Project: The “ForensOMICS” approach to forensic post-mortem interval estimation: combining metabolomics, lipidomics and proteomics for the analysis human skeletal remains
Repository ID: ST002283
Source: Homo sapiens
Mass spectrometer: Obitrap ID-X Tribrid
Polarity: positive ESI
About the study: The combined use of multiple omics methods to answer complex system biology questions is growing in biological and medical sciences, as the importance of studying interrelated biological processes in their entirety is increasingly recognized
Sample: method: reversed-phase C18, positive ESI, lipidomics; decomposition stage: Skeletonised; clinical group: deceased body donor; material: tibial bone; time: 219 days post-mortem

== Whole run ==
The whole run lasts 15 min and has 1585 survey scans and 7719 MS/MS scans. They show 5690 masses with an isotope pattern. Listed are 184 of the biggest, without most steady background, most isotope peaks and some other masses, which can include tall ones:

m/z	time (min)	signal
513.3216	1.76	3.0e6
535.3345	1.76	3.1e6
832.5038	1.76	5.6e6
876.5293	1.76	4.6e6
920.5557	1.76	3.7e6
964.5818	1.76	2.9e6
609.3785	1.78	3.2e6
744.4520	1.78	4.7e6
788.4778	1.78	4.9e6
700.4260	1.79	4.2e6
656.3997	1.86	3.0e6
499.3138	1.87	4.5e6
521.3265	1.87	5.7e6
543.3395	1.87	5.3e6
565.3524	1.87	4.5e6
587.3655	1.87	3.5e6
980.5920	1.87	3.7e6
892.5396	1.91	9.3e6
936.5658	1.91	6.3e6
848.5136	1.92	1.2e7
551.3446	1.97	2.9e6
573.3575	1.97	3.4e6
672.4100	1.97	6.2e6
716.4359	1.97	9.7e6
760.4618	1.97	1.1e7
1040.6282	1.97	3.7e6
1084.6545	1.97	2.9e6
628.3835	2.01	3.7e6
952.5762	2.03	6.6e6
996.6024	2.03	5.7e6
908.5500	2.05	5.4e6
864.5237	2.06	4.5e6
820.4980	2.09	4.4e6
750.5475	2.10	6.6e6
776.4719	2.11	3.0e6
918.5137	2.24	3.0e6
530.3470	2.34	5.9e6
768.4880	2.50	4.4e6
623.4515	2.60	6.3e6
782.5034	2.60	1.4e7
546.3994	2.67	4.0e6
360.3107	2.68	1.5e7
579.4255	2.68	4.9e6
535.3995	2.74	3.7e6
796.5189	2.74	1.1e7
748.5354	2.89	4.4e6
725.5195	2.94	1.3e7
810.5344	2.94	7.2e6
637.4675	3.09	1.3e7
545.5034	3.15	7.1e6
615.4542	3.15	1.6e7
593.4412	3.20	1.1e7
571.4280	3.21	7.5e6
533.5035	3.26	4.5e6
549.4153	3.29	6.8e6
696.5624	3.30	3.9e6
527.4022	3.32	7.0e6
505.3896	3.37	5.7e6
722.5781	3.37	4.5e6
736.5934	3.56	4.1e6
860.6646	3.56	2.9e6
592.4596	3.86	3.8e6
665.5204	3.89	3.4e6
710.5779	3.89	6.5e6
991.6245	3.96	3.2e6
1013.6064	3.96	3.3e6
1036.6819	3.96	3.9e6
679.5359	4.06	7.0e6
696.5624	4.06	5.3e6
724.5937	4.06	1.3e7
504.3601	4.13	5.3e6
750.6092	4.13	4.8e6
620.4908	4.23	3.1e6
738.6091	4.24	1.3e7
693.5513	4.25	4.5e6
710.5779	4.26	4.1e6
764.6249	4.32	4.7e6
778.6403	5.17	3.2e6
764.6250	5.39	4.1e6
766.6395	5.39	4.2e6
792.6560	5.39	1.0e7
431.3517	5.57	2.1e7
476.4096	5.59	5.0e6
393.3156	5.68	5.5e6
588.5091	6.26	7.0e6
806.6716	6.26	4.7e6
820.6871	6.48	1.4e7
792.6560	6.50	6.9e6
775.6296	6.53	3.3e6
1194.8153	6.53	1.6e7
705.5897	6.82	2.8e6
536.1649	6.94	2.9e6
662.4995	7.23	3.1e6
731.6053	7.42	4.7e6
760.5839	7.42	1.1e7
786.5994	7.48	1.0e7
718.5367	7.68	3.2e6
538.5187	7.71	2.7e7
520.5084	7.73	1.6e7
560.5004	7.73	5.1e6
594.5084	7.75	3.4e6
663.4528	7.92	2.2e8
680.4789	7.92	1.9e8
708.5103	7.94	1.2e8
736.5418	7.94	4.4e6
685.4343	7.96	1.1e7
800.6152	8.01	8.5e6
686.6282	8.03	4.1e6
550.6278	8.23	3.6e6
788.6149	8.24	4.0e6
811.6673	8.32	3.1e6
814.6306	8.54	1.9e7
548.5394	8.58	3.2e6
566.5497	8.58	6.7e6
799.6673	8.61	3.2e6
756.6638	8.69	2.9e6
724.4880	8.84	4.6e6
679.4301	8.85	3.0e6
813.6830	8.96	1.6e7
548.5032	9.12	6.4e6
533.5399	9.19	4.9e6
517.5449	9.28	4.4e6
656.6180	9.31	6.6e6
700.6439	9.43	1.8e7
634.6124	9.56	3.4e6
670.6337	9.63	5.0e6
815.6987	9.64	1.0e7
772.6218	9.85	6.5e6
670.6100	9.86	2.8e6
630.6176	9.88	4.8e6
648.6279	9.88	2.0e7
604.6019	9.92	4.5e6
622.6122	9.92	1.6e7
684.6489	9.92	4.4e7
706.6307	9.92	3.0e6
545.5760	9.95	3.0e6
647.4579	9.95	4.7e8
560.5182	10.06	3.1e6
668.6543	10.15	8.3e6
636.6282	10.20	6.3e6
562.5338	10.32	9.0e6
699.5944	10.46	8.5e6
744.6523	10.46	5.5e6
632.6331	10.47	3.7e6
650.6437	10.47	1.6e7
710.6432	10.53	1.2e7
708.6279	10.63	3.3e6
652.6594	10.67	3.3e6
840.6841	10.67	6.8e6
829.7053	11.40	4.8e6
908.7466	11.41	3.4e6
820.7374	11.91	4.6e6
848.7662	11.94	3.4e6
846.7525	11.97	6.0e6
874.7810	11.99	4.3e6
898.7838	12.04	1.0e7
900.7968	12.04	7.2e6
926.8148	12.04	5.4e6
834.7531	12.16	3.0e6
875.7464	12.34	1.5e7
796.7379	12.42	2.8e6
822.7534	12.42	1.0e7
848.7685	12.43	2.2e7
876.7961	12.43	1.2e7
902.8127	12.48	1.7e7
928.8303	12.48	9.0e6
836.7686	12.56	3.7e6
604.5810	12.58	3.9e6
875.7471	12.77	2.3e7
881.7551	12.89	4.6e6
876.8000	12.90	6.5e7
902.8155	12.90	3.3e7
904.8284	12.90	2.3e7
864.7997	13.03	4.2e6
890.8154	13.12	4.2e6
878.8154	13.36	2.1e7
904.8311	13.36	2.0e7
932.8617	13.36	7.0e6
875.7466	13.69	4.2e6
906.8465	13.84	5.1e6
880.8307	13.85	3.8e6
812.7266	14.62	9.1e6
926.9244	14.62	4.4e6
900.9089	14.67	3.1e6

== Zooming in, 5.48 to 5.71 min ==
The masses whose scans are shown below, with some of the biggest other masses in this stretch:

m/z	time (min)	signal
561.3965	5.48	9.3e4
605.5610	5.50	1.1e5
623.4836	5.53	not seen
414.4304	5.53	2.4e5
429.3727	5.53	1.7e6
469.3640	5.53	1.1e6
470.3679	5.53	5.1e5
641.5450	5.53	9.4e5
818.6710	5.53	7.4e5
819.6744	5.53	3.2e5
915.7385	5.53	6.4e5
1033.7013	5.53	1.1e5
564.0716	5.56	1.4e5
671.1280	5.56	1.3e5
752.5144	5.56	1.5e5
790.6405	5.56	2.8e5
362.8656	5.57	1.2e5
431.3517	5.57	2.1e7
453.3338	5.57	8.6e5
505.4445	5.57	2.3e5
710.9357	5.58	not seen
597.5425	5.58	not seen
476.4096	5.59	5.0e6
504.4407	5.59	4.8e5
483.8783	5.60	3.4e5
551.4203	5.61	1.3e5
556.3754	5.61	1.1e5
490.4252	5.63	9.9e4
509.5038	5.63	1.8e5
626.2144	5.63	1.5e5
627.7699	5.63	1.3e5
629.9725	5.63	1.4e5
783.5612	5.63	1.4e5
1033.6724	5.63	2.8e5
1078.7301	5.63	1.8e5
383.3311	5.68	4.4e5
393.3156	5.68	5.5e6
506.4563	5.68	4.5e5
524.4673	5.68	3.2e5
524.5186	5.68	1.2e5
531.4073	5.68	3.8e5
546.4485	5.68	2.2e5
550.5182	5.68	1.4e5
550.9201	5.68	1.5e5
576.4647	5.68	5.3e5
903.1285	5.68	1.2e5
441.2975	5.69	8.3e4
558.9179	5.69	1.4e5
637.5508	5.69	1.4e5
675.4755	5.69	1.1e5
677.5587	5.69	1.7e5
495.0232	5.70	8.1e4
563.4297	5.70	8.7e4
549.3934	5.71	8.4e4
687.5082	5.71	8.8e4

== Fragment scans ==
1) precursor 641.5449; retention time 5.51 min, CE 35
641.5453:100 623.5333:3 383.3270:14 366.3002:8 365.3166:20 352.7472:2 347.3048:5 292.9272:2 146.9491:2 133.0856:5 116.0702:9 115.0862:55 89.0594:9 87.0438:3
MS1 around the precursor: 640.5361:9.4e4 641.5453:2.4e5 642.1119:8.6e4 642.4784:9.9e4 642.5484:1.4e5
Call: C37H73N2O6+; most likely C37H72N2O6 as [M+H]+. No structure assigned. Likely class: Carboxylic acids and derivatives.
Peak assignments: m/z 641.5453 C37H73N2O6+ (precursor); m/z 623.5333 C37H71N2O5+ (loss of H2O); m/z 383.3270 C22H43N2O3+; m/z 366.3002 C22H40NO3+; m/z 347.3048 C22H39N2O+; m/z 116.0702 C5H10NO2+; m/z 115.0862 C5H11N2O+; m/z 87.0438 C4H7O2+
Structure candidates for C37H72N2O6 [M+H]+, most likely first: CC(C)CCCCCCCCCCCC(O)CC(=O)NC(CCCN)C(=O)OC(CCCCCCCCCC(C)C)CC(=O)O (in silico): 9%; CC(C)CCCCCCCCCCCC(CC(=O)NC(CCCN)C(=O)O)OC(=O)CC(O)CCCCCCCCCC(C)C (in silico): 9%; none of these: 82%

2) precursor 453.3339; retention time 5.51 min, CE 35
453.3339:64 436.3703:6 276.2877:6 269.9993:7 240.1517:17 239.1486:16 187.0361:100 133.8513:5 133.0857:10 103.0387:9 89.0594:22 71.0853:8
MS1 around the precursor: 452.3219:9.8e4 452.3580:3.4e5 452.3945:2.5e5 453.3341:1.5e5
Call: Composition C28H46NaO3+; not identified further. This ion alone may not settle the call.
Peak assignments: m/z 453.3339 C28H46NaO3+ (precursor); m/z 187.0361 C9H8NaO3+; m/z 103.0387 C4H7O3+; m/z 71.0853 C5H11+

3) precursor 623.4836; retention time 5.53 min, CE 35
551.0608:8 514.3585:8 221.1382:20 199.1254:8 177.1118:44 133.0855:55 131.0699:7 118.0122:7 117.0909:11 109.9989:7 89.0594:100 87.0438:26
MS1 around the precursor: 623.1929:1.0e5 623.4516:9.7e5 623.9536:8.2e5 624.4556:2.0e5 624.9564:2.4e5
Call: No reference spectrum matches. Tentative formulas, best first: C35H68NaO7+ 0.19. Small ions: 131.0699 C6H11O3+, 117.0909 C6H13O2+, 89.0594 C4H9O2+, 87.0438 C4H7O2+. Possible markers: 89.0594 (polyethylene glycol unit).

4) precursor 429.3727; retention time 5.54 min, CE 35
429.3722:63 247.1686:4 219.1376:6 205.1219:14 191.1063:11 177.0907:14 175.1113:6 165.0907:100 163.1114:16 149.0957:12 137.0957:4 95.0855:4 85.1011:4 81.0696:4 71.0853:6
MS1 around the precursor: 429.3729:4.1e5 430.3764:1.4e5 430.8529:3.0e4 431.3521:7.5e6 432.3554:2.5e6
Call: Composition C29H49O2+; not identified further.
Peak assignments: m/z 429.3722 C29H49O2+ (precursor); m/z 247.1686 C16H23O2+; m/z 219.1376 C14H19O2+; m/z 205.1219 C13H17O2+; m/z 191.1063 C12H15O2+; m/z 177.0907 C11H13O2+; m/z 175.1113 C12H15O+; m/z 165.0907 C10H13O2+; m/z 163.1114 C11H15O+; m/z 149.0957 C10H13O+; m/z 137.0957 C9H13O+; m/z 95.0855 C7H11+; m/z 85.1011 C6H13+; m/z 81.0696 C6H9+; m/z 71.0853 C5H11+

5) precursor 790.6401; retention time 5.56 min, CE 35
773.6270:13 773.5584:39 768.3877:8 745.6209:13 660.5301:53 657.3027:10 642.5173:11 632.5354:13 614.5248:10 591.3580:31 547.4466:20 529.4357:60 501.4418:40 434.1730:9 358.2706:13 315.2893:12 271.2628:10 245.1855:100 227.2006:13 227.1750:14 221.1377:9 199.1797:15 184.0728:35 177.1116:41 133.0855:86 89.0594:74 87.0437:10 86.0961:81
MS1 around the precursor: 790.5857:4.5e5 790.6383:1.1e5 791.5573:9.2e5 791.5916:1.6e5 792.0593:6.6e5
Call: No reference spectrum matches. No confident formula. Small ions: 89.0594 C4H9O2+, 87.0437 C4H7O2+, 86.0961 C5H12N+. Possible markers: 89.0594 (polyethylene glycol unit). The spectrum may be mixed.

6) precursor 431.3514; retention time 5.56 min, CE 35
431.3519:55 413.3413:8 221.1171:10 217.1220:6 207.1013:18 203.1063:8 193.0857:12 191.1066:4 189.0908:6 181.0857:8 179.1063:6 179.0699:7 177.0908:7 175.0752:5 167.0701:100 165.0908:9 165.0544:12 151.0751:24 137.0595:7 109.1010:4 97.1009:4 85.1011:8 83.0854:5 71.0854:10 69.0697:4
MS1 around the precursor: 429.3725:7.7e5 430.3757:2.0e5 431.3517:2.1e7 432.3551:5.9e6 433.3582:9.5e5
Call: Composition C28H47O3+; not identified further.
Peak assignments: m/z 431.3519 C28H47O3+ (precursor); m/z 413.3413 C28H45O2+ (loss of H2O); m/z 221.1171 C13H17O3+; m/z 217.1220 C14H17O2+; m/z 207.1013 C12H15O3+; m/z 203.1063 C13H15O2+; m/z 193.0857 C11H13O3+; m/z 191.1066 C12H15O2+; m/z 189.0908 C12H13O2+; m/z 181.0857 C10H13O3+; m/z 179.1063 C11H15O2+; m/z 179.0699 C10H11O3+; m/z 177.0908 C11H13O2+; m/z 175.0752 C11H11O2+; m/z 167.0701 C9H11O3+; m/z 165.0908 C10H13O2+; m/z 165.0544 C9H9O3+; m/z 151.0751 C9H11O2+; m/z 137.0595 C8H9O2+; m/z 109.1010 C8H13+; m/z 97.1009 C7H13+; m/z 85.1011 C6H13+; m/z 83.0854 C6H11+; m/z 71.0854 C5H11+; m/z 69.0697 C5H9+

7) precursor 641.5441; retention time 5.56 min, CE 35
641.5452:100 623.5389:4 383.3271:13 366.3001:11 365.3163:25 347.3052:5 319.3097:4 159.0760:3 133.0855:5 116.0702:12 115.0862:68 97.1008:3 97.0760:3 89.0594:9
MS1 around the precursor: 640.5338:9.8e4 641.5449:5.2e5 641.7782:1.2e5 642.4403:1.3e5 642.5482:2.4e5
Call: C37H73N2O6+; most likely C37H72N2O6 as [M+H]+. No structure assigned. Likely class: Carboxylic acids and derivatives.
Peak assignments: m/z 641.5452 C37H73N2O6+ (precursor); m/z 366.3001 C22H40NO3+; m/z 365.3163 C22H41N2O2+; m/z 347.3052 C22H39N2O+; m/z 319.3097 C21H39N2+; m/z 159.0760 C6H11N2O3+; m/z 116.0702 C5H10NO2+; m/z 115.0862 C5H11N2O+; m/z 97.1008 C7H13+; m/z 97.0760 C5H9N2+
Structure candidates for C37H72N2O6 [M+H]+, most likely first: CC(C)CCCCCCCCCCCC(CC(=O)NC(CCCN)C(=O)O)OC(=O)CC(O)CCCCCCCCCC(C)C (in silico): 12%; CC(C)CCCCCCCCCCCC(O)CC(=O)NC(CCCN)C(=O)OC(CCCCCCCCCC(C)C)CC(=O)O (in silico): 4%; none of these: 84%

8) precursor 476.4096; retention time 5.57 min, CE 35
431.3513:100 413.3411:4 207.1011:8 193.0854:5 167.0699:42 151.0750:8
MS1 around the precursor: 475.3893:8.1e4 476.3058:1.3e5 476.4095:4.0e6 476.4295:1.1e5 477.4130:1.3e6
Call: Best formula C30H53NO3 as [M+H]+; not identified further.
Peak assignments: m/z 431.3513 C28H47O3+ (loss of C2H7N); m/z 413.3411 C28H45O2+; m/z 207.1011 C12H15O3+; m/z 193.0854 C11H13O3+; m/z 167.0699 C9H11O3+; m/z 151.0750 C9H11O2+

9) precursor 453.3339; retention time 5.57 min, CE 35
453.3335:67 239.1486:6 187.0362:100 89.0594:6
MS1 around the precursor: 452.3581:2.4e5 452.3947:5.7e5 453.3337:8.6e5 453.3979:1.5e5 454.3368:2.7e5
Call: Composition C28H46NaO3+; not identified further. This ion alone may not settle the call.
Peak assignments: m/z 453.3335 C28H46NaO3+ (precursor); m/z 187.0362 C9H8NaO3+

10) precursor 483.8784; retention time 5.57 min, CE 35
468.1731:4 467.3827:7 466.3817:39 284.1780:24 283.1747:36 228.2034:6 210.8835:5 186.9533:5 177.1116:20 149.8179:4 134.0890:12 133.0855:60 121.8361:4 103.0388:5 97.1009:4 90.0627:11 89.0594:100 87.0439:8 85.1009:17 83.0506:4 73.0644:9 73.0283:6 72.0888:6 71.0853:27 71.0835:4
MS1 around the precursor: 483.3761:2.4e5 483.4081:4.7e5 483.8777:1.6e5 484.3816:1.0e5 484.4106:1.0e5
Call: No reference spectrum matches. No confident formula. Small ions: 89.0594 C4H9O2+, 87.0439 C4H7O2+, 85.1009 C6H13+, 73.0644 C4H9O+, 73.0283 C3H5O2+, 71.0853 C5H11+. Possible markers: 89.0594 (polyethylene glycol unit). The spectrum may be mixed.

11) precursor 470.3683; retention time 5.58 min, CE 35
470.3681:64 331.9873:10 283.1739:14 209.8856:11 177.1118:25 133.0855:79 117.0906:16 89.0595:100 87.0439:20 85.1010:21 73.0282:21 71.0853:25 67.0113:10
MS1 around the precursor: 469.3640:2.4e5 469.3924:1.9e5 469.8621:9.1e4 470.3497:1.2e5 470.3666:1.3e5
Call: [M+NH4]+ of C23H48O8; a weak lead is CCCCCCCCCOCCOCCOCCOCCOCCOCCOCCO or something close to it. The spectrum may be mixed.
Peak assignments: m/z 470.3681 C23H52NO8+ (precursor); m/z 283.1739 C12H27O7+; m/z 177.1118 C8H17O4+; m/z 117.0906 C6H13O2+; m/z 89.0595 C4H9O2+; m/z 87.0439 C4H7O2+; m/z 85.1010 C6H13+; m/z 73.0282 C3H5O2+; m/z 71.0853 C5H11+
Structure candidates for C23H48O8 [M+NH4]+, most likely first: CCCCCCCCCOCCOCCOCCOCCOCCOCCOCCO: 23%; CCC(C)CCCCCOCCOCCOCCOCCOCCOCCOCCO (in silico): 3%; CC(C)CCCCCCOCCOCCOCCOCCOCCOCCOCCO (in silico): 3%; none of these: 71%

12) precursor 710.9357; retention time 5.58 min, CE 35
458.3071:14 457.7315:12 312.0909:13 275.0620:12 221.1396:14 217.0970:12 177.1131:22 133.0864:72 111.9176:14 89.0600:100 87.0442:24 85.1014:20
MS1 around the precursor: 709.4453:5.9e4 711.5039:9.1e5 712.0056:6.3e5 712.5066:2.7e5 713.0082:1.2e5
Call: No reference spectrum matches. No confident formula. Small ions: 89.0600 C4H9O2+, 87.0442 C4H7O2+, 85.1014 C6H13+. Possible markers: 89.0600 (polyethylene glycol unit).

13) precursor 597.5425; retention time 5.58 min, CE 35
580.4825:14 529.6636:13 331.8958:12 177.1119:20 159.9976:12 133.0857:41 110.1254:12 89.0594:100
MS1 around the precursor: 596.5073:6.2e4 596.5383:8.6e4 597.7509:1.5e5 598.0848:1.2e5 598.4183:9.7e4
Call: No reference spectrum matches. No confident formula. Small ions: 89.0594 C4H9O2+. Possible markers: 89.0594 (polyethylene glycol unit).

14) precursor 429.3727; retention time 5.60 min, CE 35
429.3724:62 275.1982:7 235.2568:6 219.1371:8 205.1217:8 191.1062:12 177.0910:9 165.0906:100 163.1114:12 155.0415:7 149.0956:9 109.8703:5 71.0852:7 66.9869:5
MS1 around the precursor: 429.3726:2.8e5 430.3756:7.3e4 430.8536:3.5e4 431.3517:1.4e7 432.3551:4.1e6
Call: Composition C29H49O2+; not identified further.
Peak assignments: m/z 429.3724 C29H49O2+ (precursor); m/z 219.1371 C14H19O2+; m/z 205.1217 C13H17O2+; m/z 191.1062 C12H15O2+; m/z 177.0910 C11H13O2+; m/z 165.0906 C10H13O2+; m/z 163.1114 C11H15O+; m/z 149.0956 C10H13O+; m/z 71.0852 C5H11+
Structure candidates for C29H48O2 [M+H]+, most likely first: Cc1c(C)c2c(c(C)c1O)CCC(C)(C=CCC(C)CCCC(C)CCCC(C)C)O2: 26%; none of these: 74%

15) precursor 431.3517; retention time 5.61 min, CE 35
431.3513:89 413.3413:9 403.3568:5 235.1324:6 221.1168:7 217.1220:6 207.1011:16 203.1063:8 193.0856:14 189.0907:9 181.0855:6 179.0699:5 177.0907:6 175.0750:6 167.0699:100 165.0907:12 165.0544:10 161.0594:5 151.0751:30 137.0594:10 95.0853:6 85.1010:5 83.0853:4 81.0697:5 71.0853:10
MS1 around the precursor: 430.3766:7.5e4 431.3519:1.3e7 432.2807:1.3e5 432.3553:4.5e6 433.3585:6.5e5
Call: Composition C28H47O3+; not identified further.
Peak assignments: m/z 431.3513 C28H47O3+ (precursor); m/z 413.3413 C28H45O2+ (loss of H2O); m/z 403.3568 C27H47O2+ (loss of CO); m/z 235.1324 C14H19O3+; m/z 221.1168 C13H17O3+; m/z 217.1220 C14H17O2+; m/z 207.1011 C12H15O3+; m/z 203.1063 C13H15O2+; m/z 193.0856 C11H13O3+; m/z 189.0907 C12H13O2+; m/z 181.0855 C10H13O3+; m/z 179.0699 C10H11O3+; m/z 177.0907 C11H13O2+; m/z 175.0750 C11H11O2+; m/z 167.0699 C9H11O3+; m/z 165.0907 C10H13O2+; m/z 165.0544 C9H9O3+; m/z 161.0594 C10H9O2+; m/z 151.0751 C9H11O2+; m/z 137.0594 C8H9O2+; m/z 95.0853 C7H11+; m/z 85.1010 C6H13+; m/z 83.0853 C6H11+; m/z 81.0697 C6H9+; m/z 71.0853 C5H11+

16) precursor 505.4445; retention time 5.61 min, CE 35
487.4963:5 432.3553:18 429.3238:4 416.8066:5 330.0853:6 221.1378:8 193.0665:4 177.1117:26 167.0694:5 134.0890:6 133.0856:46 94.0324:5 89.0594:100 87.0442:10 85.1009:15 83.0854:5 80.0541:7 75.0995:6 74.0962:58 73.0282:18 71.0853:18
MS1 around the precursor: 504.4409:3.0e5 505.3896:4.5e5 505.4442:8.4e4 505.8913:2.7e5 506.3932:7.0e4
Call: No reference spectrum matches. No confident formula. Small ions: 89.0594 C4H9O2+, 87.0442 C4H7O2+, 85.1009 C6H13+, 83.0854 C6H11+, 74.0962 C4H12N+, 73.0282 C3H5O2+, 71.0853 C5H11+. Possible markers: 89.0594 (polyethylene glycol unit). The spectrum may be mixed.

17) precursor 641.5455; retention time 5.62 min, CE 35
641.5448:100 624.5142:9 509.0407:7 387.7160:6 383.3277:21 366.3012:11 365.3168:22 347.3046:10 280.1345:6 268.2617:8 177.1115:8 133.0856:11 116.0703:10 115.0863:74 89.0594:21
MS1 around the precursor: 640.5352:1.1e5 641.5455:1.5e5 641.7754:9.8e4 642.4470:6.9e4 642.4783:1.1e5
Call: C37H73N2O6+; most likely C37H72N2O6 as [M+H]+. No structure assigned. Likely class: Carboxylic acids and derivatives.
Peak assignments: m/z 641.5448 C37H73N2O6+ (precursor); m/z 347.3046 C22H39N2O+; m/z 268.2617 C17H34NO+; m/z 116.0703 C5H10NO2+; m/z 115.0863 C5H11N2O+
Structure candidates for C37H72N2O6 [M+H]+, most likely first: CC(C)CCCCCCCCCCCC(O)CC(=O)NC(CCCN)C(=O)OC(CCCCCCCCCC(C)C)CC(=O)O (in silico): 9%; CC(C)CCCCCCCCCCCC(CC(=O)NC(CCCN)C(=O)O)OC(=O)CC(O)CCCCCCCCCC(C)C (in silico): 9%; none of these: 82%

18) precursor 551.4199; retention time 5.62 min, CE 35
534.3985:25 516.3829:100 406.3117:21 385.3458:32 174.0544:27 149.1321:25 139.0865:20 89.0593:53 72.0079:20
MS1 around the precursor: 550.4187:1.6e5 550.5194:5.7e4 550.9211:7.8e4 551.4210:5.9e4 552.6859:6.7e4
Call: Ion formula probably C35H55N2O3+. The spectrum may be mixed.
Peak assignments: m/z 516.3829 C35H50NO2+ (loss of H2O + NH3); m/z 385.3458 C27H45O+; m/z 174.0544 C10H8NO2+; m/z 149.1321 C11H17+; m/z 139.0865 C7H11N2O+; m/z 72.0079 C2H2NO2+
Structure candidates for C35H51NO3 [M+NH4]+, most likely first: CC(C)CCCC(C)C1CCC2C3CCC4CC(=O)C(C5(O)C(=O)Nc6ccccc65)CC4(C)C3CCC12C: 22%; none of these: 78%

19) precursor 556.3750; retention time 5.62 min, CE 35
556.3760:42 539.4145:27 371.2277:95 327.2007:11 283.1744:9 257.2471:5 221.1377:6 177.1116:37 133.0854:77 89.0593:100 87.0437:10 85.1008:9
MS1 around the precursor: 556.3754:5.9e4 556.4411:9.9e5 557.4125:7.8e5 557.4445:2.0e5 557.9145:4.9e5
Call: Ion formula probably C35H51NNaO3+. This ion alone may not settle the call. The spectrum may be mixed.
Peak assignments: m/z 556.3760 C35H51NNaO3+ (precursor); m/z 257.2471 C16H33O2+; m/z 87.0437 C4H7O2+; m/z 85.1008 C6H13+

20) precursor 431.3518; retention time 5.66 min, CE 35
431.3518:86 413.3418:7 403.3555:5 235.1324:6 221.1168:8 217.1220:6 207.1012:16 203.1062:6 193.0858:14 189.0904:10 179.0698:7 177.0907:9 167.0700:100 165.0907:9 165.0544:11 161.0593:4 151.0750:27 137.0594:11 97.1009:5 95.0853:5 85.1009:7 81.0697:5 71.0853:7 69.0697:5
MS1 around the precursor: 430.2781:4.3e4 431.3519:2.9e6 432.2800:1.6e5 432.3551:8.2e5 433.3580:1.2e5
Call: Composition C28H47O3+; not identified further.
Peak assignments: m/z 431.3518 C28H47O3+ (precursor); m/z 403.3555 C27H47O2+ (loss of CO); m/z 235.1324 C14H19O3+; m/z 221.1168 C13H17O3+; m/z 217.1220 C14H17O2+; m/z 207.1012 C12H15O3+; m/z 203.1062 C13H15O2+; m/z 193.0858 C11H13O3+; m/z 189.0904 C12H13O2+; m/z 179.0698 C10H11O3+; m/z 177.0907 C11H13O2+; m/z 167.0700 C9H11O3+; m/z 165.0907 C10H13O2+; m/z 165.0544 C9H9O3+; m/z 161.0593 C10H9O2+; m/z 151.0750 C9H11O2+; m/z 137.0594 C8H9O2+; m/z 97.1009 C7H13+; m/z 95.0853 C7H11+; m/z 85.1009 C6H13+; m/z 81.0697 C6H9+; m/z 71.0853 C5H11+; m/z 69.0697 C5H9+

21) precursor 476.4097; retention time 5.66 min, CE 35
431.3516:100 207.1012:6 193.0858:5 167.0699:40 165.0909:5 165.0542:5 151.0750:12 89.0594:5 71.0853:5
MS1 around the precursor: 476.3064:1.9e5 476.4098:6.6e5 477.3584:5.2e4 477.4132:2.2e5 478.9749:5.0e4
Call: Formula C30H53NO3 ([M+H]+), rings plus double bonds: 5. No structure assigned.
Peak assignments: m/z 431.3516 C28H47O3+ (loss of C2H7N); m/z 207.1012 C12H15O3+; m/z 193.0858 C11H13O3+; m/z 167.0699 C9H11O3+; m/z 165.0909 C10H13O2+; m/z 165.0542 C9H9O3+; m/z 151.0750 C9H11O2+; m/z 71.0853 C5H11+

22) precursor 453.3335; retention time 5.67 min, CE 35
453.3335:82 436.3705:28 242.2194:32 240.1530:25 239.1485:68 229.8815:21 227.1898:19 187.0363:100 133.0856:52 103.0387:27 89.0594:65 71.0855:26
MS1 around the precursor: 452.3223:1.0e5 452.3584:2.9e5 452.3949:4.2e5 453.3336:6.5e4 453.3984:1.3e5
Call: Composition C28H46NaO3+; not identified further. This ion alone may not settle the call.
Peak assignments: m/z 453.3335 C28H46NaO3+ (precursor); m/z 187.0363 C9H8NaO3+; m/z 103.0387 C4H7O3+; m/z 71.0855 C5H11+

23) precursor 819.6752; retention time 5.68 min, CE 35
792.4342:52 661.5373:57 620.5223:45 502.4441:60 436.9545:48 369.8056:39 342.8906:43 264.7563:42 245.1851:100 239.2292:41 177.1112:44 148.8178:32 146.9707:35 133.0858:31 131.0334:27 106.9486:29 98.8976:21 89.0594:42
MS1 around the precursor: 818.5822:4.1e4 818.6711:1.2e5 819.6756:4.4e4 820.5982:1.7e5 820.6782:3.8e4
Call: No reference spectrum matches. No confident formula. Small ions: 131.0334 C5H7O4+, 89.0594 C4H9O2+. Possible markers: 89.0594 (polyethylene glycol unit).

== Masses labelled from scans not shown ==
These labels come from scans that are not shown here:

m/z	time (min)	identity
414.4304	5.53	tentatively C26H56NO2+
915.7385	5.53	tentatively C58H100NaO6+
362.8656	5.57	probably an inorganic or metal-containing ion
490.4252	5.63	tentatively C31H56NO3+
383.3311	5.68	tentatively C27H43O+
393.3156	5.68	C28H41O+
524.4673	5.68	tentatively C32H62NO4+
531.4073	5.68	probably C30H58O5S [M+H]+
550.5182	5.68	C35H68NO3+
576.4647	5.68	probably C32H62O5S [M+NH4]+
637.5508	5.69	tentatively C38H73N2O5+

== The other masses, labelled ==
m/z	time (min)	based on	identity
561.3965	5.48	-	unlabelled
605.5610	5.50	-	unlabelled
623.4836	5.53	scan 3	unlabelled
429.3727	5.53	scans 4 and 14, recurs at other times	C29H49O2+ (perhaps background, or a peak's tail)
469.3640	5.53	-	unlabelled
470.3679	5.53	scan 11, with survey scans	probably an isotope peak of 469.3640, and not the ion that its scan alone suggests
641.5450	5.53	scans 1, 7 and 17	probably C37H72N2O6 [M+H]+
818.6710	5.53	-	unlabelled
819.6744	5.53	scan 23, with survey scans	probably an isotope peak of 818.6710
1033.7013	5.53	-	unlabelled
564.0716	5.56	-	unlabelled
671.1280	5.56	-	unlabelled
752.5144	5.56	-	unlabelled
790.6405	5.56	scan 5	unlabelled
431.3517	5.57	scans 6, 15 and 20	C28H47O3+
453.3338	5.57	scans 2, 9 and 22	probably C28H46NaO3+
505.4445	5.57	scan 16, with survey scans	probably an isotope peak of 504.4407
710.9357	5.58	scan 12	unlabelled
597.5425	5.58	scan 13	unlabelled
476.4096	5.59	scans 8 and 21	probably C30H53NO3 [M+H]+
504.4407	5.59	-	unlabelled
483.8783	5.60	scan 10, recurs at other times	unlabelled (perhaps background, or a peak's tail)
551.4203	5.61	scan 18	tentatively C35H55N2O3+ (the spectrum may be mixed)
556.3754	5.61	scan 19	tentatively C35H51NNaO3+ (the spectrum may be mixed)
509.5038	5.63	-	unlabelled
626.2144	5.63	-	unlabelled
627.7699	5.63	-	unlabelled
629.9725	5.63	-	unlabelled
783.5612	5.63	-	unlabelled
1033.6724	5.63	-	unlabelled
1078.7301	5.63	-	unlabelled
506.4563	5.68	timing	probably [M+H-H2O]+ of the molecule that gives 524.4673 (tentatively C32H61NO4)
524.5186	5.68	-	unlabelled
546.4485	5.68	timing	probably [M+Na]+ of the molecule that gives 524.4673 (tentatively C32H61NO4)
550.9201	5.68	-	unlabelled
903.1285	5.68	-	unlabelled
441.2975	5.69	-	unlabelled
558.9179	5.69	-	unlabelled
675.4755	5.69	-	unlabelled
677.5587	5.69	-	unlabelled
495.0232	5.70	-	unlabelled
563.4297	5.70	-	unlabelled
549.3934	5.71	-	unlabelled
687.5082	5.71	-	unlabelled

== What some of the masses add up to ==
- At 5.68 min, 3 masses probably come from one molecule, C32H61NO4: 524.4673 [M+H]+, 546.4485 [M+Na]+ and 506.4563 [M+H-H2O]+.